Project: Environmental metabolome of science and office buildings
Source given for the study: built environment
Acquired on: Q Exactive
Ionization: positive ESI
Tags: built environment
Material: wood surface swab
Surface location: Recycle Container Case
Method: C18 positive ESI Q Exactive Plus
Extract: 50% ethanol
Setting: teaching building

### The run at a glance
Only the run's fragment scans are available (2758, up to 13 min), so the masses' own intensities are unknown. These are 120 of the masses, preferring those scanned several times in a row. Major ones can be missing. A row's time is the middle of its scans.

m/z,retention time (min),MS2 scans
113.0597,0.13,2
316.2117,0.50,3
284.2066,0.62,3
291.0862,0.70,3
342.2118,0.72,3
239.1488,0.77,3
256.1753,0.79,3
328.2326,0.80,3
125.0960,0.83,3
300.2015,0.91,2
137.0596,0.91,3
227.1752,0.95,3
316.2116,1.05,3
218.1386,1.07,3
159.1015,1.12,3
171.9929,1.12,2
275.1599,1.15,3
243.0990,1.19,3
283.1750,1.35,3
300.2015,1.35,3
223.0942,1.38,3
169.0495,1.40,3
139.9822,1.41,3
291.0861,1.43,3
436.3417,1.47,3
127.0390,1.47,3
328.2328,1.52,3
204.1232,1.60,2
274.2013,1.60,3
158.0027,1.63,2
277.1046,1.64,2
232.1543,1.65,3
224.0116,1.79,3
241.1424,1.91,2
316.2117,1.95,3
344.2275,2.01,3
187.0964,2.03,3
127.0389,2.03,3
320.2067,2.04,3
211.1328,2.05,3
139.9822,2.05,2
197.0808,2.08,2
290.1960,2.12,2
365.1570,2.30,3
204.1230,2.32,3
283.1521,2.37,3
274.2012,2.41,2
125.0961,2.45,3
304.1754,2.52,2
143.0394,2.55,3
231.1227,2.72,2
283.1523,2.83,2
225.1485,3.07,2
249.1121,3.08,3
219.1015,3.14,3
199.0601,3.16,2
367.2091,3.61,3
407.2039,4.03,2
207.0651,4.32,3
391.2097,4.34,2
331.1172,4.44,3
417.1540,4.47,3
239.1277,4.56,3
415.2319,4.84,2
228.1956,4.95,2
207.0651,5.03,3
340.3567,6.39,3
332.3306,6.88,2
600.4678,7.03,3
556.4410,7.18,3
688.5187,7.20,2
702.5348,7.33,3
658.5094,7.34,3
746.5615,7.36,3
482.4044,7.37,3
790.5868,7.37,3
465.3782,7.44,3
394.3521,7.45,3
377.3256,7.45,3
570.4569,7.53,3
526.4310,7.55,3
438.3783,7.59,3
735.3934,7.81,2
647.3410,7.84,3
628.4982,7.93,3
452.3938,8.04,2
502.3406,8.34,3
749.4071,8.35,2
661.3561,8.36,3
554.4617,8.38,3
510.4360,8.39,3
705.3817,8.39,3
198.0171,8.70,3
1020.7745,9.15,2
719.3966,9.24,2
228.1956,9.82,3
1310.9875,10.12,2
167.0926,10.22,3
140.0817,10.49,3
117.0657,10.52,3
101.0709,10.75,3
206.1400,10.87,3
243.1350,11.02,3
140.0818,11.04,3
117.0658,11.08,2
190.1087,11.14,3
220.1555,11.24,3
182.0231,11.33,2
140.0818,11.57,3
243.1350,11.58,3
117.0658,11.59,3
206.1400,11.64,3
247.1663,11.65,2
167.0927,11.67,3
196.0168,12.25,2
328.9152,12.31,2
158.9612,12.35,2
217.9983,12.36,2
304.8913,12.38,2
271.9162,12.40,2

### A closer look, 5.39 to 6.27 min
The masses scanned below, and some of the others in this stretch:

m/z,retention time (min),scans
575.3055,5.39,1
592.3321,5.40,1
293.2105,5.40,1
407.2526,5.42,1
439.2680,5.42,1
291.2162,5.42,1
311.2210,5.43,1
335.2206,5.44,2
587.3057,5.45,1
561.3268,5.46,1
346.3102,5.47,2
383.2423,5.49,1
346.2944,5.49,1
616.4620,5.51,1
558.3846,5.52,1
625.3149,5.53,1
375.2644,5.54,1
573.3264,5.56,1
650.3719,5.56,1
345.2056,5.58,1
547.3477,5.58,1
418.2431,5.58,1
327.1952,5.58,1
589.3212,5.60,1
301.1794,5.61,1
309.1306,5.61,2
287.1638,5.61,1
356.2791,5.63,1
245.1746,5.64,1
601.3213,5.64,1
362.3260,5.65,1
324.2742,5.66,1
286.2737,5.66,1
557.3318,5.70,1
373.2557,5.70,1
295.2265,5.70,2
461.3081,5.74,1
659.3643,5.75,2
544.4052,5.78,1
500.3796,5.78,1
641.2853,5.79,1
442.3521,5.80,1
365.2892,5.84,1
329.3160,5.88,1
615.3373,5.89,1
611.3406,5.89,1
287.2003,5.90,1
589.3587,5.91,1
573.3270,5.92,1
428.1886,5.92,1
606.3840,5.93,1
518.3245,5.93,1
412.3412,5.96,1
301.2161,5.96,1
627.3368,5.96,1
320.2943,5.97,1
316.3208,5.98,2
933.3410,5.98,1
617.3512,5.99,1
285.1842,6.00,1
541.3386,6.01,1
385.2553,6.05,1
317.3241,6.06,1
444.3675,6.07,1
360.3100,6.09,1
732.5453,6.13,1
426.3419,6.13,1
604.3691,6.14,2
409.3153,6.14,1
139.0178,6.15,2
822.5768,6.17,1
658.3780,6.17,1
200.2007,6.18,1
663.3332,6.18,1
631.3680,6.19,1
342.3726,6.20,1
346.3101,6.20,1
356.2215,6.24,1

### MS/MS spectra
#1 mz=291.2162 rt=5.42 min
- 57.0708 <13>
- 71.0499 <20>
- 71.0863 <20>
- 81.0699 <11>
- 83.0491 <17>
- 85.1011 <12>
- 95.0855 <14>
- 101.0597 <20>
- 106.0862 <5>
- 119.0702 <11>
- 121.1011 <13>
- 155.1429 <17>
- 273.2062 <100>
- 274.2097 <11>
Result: Ion C15H31O5+, likely [M+H]+ of C15H30O5; structure open. (p = 1.00).
Candidates for C15H30O5 [M+H]+, with the chance of each:
  [3-hydroxy-2,2-bis(hydroxymethyl)propyl] decanoate, CCCCCCCCCC(=O)OCC(CO)(CO)CO (20%)
  not listed (80%)

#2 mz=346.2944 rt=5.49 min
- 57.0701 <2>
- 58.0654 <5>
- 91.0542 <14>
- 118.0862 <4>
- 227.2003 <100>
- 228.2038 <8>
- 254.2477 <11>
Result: Formula only (level 4): ion C19H40NO4+; adduct uncertain.

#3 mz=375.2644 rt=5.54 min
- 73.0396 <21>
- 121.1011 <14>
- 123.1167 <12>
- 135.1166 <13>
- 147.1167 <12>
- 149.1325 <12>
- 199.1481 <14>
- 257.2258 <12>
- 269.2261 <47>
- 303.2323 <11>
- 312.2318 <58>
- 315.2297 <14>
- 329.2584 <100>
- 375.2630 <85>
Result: Tentative composition C22H35N2O3+. (p = 0.83)

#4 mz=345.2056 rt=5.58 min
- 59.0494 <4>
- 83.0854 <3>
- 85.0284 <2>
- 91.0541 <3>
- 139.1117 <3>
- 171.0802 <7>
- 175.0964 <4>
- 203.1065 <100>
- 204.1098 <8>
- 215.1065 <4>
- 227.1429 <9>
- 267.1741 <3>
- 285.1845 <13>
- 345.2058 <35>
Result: Ion C21H29O4+, likely [M+H]+ of C21H28O4; structure open. (p = 0.96).
Candidates for C21H28O4 [M+H]+, with the chance of each:
  Methyl 15-hydroxy-7-oxodehydroabietate, COC(=O)C1(C)CCCC2(C)c3ccc(C(C)(C)O)cc3C(=O)CC12 (38%)
  COC(=O)C1(C)CCCC2(C)c3cc(OC)c(C(C)=O)cc3CCC12 (27%)
  COC(=O)C1(C)CCCC2(C)c3cc(O)c(C(C)C)cc3C(=O)CC12 (5%)
  not listed (30%)

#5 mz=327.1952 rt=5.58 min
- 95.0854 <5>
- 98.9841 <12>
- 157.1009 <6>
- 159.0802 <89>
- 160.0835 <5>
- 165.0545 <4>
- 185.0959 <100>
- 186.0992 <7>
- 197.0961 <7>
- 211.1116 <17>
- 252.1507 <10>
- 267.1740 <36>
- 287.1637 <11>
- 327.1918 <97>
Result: Formula candidates: C21H27O3+ 0.71. If C21H27O3+: fragment formulas: 185.0959 C13H13O+, 159.0802 C11H11O+. Precursor loses C2H4O2 to 267.1740.

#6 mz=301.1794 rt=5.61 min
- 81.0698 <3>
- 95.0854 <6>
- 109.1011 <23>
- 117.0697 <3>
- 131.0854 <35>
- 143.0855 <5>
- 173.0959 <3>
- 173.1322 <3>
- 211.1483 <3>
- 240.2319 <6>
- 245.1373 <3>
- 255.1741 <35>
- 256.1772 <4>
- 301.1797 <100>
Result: Peaks explained: 255.1741 C18H23O+, 131.0854 C10H11+. Ion formula C19H25O3+; adduct and structure open. (p = 1.00)

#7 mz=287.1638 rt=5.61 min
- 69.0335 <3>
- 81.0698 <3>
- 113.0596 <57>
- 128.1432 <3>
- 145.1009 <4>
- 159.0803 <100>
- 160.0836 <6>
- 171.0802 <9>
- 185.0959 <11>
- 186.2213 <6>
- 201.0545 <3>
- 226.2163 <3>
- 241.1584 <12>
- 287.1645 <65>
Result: Ion formula C18H23O3+; adduct and structure open. (p = 1.00)

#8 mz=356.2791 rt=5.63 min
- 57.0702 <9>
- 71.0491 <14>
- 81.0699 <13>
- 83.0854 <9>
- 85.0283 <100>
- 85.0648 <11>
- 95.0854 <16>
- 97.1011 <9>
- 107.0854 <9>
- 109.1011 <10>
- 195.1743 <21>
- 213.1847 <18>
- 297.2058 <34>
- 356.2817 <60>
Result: Level 3: CAR 13:1 | C20H37NO4 | [M+H]+. The chain is known only by its carbons and double bonds.

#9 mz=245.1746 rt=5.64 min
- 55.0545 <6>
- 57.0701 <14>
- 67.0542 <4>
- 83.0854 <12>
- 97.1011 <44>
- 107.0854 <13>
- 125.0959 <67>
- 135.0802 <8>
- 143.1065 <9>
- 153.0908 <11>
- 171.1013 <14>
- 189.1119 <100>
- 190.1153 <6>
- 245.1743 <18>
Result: Ion C13H25O4+, likely [M+H]+ of C13H24O4; structure open. (p = 0.99).
Candidates for C13H24O4 [M+H]+, with the chance of each:
  9-butoxy-9-oxononanoic acid, CCCCOC(=O)CCCCCCCC(=O)O (in silico) (16%)
  not listed (84%)

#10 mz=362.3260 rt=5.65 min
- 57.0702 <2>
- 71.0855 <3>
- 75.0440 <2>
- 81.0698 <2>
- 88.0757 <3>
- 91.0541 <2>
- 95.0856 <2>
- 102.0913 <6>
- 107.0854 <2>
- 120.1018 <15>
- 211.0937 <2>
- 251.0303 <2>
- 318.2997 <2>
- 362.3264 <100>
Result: Assigned ions: 120.1018 C5H14NO2+, 102.0913 C5H12NO+. Ion C20H44NO4+, likely [M]+ of C20H44NO4; structure open. (p = 0.91)

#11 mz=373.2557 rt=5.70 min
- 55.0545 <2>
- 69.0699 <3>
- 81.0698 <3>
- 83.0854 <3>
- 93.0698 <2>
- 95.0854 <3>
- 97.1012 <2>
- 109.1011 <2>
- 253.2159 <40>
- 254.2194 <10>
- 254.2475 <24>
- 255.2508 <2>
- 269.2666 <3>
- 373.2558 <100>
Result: Ion C18H38NaO6+, likely [M+Na]+ of C18H38O6; structure open. Another ion of the same compound would help confirm this. (p = 0.93)

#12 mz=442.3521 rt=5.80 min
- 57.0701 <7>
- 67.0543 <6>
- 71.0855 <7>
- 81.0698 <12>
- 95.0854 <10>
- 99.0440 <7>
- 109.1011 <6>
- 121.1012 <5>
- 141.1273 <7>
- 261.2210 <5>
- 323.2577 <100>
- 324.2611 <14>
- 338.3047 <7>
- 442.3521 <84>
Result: Formula candidates: C25H48NO5+ 0.81. By mass alone: 99.0440 C5H7O2+, 95.0854 C7H11+, 81.0698 C6H9+, 71.0855 C5H11+, 57.0701 C4H9+.

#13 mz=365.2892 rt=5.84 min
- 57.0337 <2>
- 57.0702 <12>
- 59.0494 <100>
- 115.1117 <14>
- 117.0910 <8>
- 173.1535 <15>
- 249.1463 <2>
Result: Ion C19H41O6+, likely [M+H]+ of C19H40O6; structure open. (p = 0.96).
Candidates for C19H40O6 [M+H]+, with the chance of each:
  5,8,11,14-tetramethyl-4,7,10,13,16-pentaoxaicosan-2-ol, CCCCOCC(C)OCC(C)OCC(C)OCC(C)OCC(C)O (8%)
  CCCCOC(C)COC(C)COC(C)COC(C)COC(C)CO (6%)
  not listed (86%)

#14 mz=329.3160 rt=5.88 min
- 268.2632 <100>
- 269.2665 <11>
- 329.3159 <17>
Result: Ion C19H41N2O2+, likely [M+H]+ of C19H40N2O2; structure open. (p = 0.91).
Candidates for C19H40N2O2 [M+H]+, with the chance of each:
  N,N-dimethyl-3-(tetradecanoylamino)propan-1-amine oxide, CCCCCCCCCCCCCC(=O)NCCC[N+](C)(C)[O-] (46%)
  not listed (54%)

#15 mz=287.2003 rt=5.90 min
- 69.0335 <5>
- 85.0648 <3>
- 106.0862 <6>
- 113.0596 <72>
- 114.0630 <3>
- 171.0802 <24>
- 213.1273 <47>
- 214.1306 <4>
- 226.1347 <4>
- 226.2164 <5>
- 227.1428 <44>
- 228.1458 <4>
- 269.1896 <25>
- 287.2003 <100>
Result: Ion formula C19H27O2+; adduct and structure open. (p = 0.99)

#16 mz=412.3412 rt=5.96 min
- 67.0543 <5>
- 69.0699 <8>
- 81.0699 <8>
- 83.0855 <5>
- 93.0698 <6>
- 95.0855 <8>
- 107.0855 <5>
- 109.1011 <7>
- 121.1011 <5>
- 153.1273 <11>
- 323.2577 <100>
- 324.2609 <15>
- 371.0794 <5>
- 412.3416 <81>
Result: Tentative composition C24H46NO4+. (p = 0.66)

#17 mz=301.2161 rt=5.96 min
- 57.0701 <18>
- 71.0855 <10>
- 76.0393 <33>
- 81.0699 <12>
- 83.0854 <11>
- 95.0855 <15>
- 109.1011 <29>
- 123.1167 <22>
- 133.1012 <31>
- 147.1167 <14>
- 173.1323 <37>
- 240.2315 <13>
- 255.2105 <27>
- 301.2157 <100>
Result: Ion formula C20H29O2+; adduct and structure open. (p = 1.00)

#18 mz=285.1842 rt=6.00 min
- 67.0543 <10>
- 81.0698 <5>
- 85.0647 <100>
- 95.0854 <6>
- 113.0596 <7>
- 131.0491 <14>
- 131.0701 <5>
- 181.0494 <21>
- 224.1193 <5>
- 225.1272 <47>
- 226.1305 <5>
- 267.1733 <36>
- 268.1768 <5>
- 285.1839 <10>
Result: Assigned product ions: 267.1733 C19H23O+, 225.1272 C16H17O+, 131.0491 C9H7O+, 85.0647 C5H9O+. Ion formula C19H25O2+; adduct and structure open. (p = 1.00)

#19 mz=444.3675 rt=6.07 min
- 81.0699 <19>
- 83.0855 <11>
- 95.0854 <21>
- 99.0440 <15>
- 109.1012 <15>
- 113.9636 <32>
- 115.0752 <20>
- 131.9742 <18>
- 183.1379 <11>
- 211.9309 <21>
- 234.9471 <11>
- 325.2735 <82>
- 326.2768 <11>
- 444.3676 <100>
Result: By mass alone: 115.0752 C6H11O2+, 109.1012 C8H13+, 99.0440 C5H7O2+, 95.0854 C7H11+, 81.0699 C6H9+.

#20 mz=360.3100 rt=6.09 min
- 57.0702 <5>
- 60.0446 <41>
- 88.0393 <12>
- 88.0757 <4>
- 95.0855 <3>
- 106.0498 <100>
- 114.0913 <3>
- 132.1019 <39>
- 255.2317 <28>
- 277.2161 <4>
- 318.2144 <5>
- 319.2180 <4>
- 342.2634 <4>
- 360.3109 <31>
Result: Formula candidates: C20H42NO4+ 0.78. By mass alone: 132.1019 C6H14NO2+, 106.0498 C3H8NO3+, 88.0393 C3H6NO2+, 60.0446 C2H6NO+.

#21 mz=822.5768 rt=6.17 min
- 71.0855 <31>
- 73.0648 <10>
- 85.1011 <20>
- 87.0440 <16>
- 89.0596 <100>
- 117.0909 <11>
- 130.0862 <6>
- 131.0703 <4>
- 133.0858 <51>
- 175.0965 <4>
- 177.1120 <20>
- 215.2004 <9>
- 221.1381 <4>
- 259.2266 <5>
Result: Ion C39H84NO16+, likely [M+NH4]+ of C39H80O16; structure open. (p = 0.75).
Candidates for C39H80O16 [M+NH4]+, with the chance of each:
  CCCCCCCCCOCCOCCOCCOCCOCCOCCOCCOCCOCCOCCOCCOCCOCCOCCOCCO (34%)
  CCCCCCC(C)COCCOCCOCCOCCOCCOCCOCCOCCOCCOCCOCCOCCOCCOCCOCCO (in silico) (3%)
  not listed (63%)

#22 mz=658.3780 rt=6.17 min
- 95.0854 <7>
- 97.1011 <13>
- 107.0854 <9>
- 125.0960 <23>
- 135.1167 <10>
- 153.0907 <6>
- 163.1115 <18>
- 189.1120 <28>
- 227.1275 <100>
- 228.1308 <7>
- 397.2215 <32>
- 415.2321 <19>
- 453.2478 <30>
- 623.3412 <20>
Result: Tentative composition C33H56NO12+. Another ion of the same compound would help confirm this. (p = 0.54)

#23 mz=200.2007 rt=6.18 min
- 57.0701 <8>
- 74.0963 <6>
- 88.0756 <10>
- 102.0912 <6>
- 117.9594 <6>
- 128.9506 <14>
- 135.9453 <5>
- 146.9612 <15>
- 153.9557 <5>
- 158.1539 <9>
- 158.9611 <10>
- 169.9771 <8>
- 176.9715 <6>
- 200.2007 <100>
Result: Tentative composition C12H26NO+. Possibly formed in the source.

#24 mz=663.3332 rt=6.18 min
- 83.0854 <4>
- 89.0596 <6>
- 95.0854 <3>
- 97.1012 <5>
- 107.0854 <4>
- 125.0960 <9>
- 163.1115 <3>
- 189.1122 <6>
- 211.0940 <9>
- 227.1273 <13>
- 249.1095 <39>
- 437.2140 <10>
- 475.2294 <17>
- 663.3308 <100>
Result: Tentative composition C33H52NaO12+. Another ion of the same compound would help confirm this. (p = 0.79)

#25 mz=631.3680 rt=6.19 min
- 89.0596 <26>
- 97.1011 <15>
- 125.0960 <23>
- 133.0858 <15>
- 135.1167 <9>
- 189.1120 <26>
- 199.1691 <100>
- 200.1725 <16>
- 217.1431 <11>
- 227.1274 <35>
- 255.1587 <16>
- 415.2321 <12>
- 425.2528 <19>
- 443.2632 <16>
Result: Fragments: 227.1274 C12H19O4+, 199.1691 C12H23O2+. Tentative composition C32H55O12+.

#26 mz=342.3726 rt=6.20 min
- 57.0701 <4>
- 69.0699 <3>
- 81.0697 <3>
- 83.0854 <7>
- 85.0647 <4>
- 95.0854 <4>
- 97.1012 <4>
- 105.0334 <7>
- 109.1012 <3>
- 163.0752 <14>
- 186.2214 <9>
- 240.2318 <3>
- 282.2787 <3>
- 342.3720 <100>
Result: Ion formula C22H48NO+; adduct and structure open. This scan alone may not settle the call. (p = 0.95)

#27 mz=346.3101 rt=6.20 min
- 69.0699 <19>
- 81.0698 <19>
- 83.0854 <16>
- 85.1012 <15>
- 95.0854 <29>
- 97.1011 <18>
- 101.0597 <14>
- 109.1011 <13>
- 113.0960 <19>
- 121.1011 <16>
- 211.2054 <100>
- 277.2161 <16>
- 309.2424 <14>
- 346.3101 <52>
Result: Tentative composition C23H40NO+. (p = 0.59).
Candidates for C23H39NO [M+H]+, with the chance of each:
  CC(=CCCC(C)=NO)CCC1C(C)=CCC2C(C)(C)CCCC12C (12%)
  C=C1CCC2C(C)(C)CCCC2(C)C1CCC(C)=CCCC(C)=NO (7%)
  C=C(CCC=C(C)CCC1C(C)=CCC2C(C)(C)CCCC12C)NO (4%)
  not listed (77%)

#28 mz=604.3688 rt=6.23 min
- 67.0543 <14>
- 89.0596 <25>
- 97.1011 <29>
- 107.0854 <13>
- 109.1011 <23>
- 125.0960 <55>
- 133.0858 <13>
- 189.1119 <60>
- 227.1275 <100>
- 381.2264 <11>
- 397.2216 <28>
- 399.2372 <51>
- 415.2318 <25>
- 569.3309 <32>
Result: Peaks explained: 227.1275 C12H19O4+, 189.1119 C9H17O4+, 125.0960 C8H13O+. Tentative composition C30H54NO11+.

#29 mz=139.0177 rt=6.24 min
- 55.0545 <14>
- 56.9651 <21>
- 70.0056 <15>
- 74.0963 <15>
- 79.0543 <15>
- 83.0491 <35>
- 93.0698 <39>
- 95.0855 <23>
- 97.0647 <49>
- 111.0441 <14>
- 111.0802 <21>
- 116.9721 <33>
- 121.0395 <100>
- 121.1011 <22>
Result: By mass alone: 55.0545 C4H7+.

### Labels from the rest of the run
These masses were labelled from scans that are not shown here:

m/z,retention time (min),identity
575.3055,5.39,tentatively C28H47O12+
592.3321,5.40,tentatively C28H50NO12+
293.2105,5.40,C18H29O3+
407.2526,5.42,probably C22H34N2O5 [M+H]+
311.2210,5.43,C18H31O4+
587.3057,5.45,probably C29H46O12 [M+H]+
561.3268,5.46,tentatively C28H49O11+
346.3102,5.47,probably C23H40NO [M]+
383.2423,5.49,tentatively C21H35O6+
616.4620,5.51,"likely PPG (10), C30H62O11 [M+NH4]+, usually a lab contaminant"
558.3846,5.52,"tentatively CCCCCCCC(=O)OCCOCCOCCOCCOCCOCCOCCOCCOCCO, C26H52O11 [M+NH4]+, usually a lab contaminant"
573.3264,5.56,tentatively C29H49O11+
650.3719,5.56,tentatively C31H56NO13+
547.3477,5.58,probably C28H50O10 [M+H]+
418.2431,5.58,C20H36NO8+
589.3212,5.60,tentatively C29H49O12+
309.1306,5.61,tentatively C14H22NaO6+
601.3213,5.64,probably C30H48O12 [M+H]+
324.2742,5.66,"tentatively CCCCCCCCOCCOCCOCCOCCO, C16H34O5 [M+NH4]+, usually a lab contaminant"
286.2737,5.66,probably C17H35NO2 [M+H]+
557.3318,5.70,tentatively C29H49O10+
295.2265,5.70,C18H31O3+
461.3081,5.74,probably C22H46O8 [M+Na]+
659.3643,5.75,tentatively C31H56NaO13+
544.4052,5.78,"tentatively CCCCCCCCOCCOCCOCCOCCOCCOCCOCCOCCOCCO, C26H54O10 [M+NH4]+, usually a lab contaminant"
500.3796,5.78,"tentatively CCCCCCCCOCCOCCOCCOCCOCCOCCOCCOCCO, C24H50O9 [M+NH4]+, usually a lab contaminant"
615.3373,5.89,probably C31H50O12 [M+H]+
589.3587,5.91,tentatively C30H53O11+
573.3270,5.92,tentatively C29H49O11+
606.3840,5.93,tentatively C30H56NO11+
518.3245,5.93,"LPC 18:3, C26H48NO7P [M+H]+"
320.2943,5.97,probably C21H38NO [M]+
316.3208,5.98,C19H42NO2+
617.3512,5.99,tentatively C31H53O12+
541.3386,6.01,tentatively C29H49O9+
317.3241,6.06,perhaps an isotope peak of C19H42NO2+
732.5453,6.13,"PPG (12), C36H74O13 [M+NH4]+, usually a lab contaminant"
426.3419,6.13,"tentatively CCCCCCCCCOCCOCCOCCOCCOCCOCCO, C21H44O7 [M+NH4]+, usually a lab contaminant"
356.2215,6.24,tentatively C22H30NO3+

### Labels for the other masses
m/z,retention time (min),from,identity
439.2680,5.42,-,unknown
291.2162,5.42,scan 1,probably C15H30O5 [M+H]+
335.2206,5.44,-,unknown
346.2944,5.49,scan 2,C19H40NO4+
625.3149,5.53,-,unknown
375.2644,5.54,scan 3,tentatively C22H35N2O3+
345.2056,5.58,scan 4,probably C21H28O4 [M+H]+
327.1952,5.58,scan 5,unknown
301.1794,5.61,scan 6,C19H25O3+
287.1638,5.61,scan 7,C18H23O3+
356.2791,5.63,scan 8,"CAR 13:1, C20H37NO4 [M+H]+"
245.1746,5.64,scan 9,probably C13H24O4 [M+H]+
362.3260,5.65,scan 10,probably C20H44NO4 [M]+
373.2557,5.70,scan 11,probably C18H38O6 [M+Na]+
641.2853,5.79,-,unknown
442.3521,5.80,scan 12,unknown
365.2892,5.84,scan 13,probably C19H40O6 [M+H]+
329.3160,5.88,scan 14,probably C19H40N2O2 [M+H]+
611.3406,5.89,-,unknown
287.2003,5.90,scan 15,C19H27O2+
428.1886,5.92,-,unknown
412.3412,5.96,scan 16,tentatively C24H46NO4+
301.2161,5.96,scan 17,C20H29O2+
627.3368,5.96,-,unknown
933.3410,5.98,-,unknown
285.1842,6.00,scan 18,C19H25O2+
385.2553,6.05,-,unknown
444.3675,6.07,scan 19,unknown
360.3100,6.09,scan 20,unknown
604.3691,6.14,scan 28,tentatively C30H54NO11+
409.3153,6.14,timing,"probably [M+H]+ of the molecule that gives 426.3419 (tentatively CCCCCCCCCOCCOCCOCCOCCOCCOCCO), usually a lab contaminant"
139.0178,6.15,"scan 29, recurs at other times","unknown (perhaps background, or a peak's tail)"
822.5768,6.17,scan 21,probably C39H80O16 [M+NH4]+
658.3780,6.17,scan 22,tentatively C33H56NO12+
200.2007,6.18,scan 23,tentatively C12H26NO+
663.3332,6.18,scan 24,tentatively C33H52NaO12+
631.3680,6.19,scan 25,tentatively C32H55O12+
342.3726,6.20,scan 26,probably C22H48NO+
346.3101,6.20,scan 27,tentatively C23H40NO+

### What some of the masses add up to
- At 6.13 min, 2 masses probably come from one molecule, tentatively CCCCCCCCCOCCOCCOCCOCCOCCOCCO (C21H44O7), usually a lab contaminant: 426.3419 [M+NH4]+ and 409.3153 [M+H]+.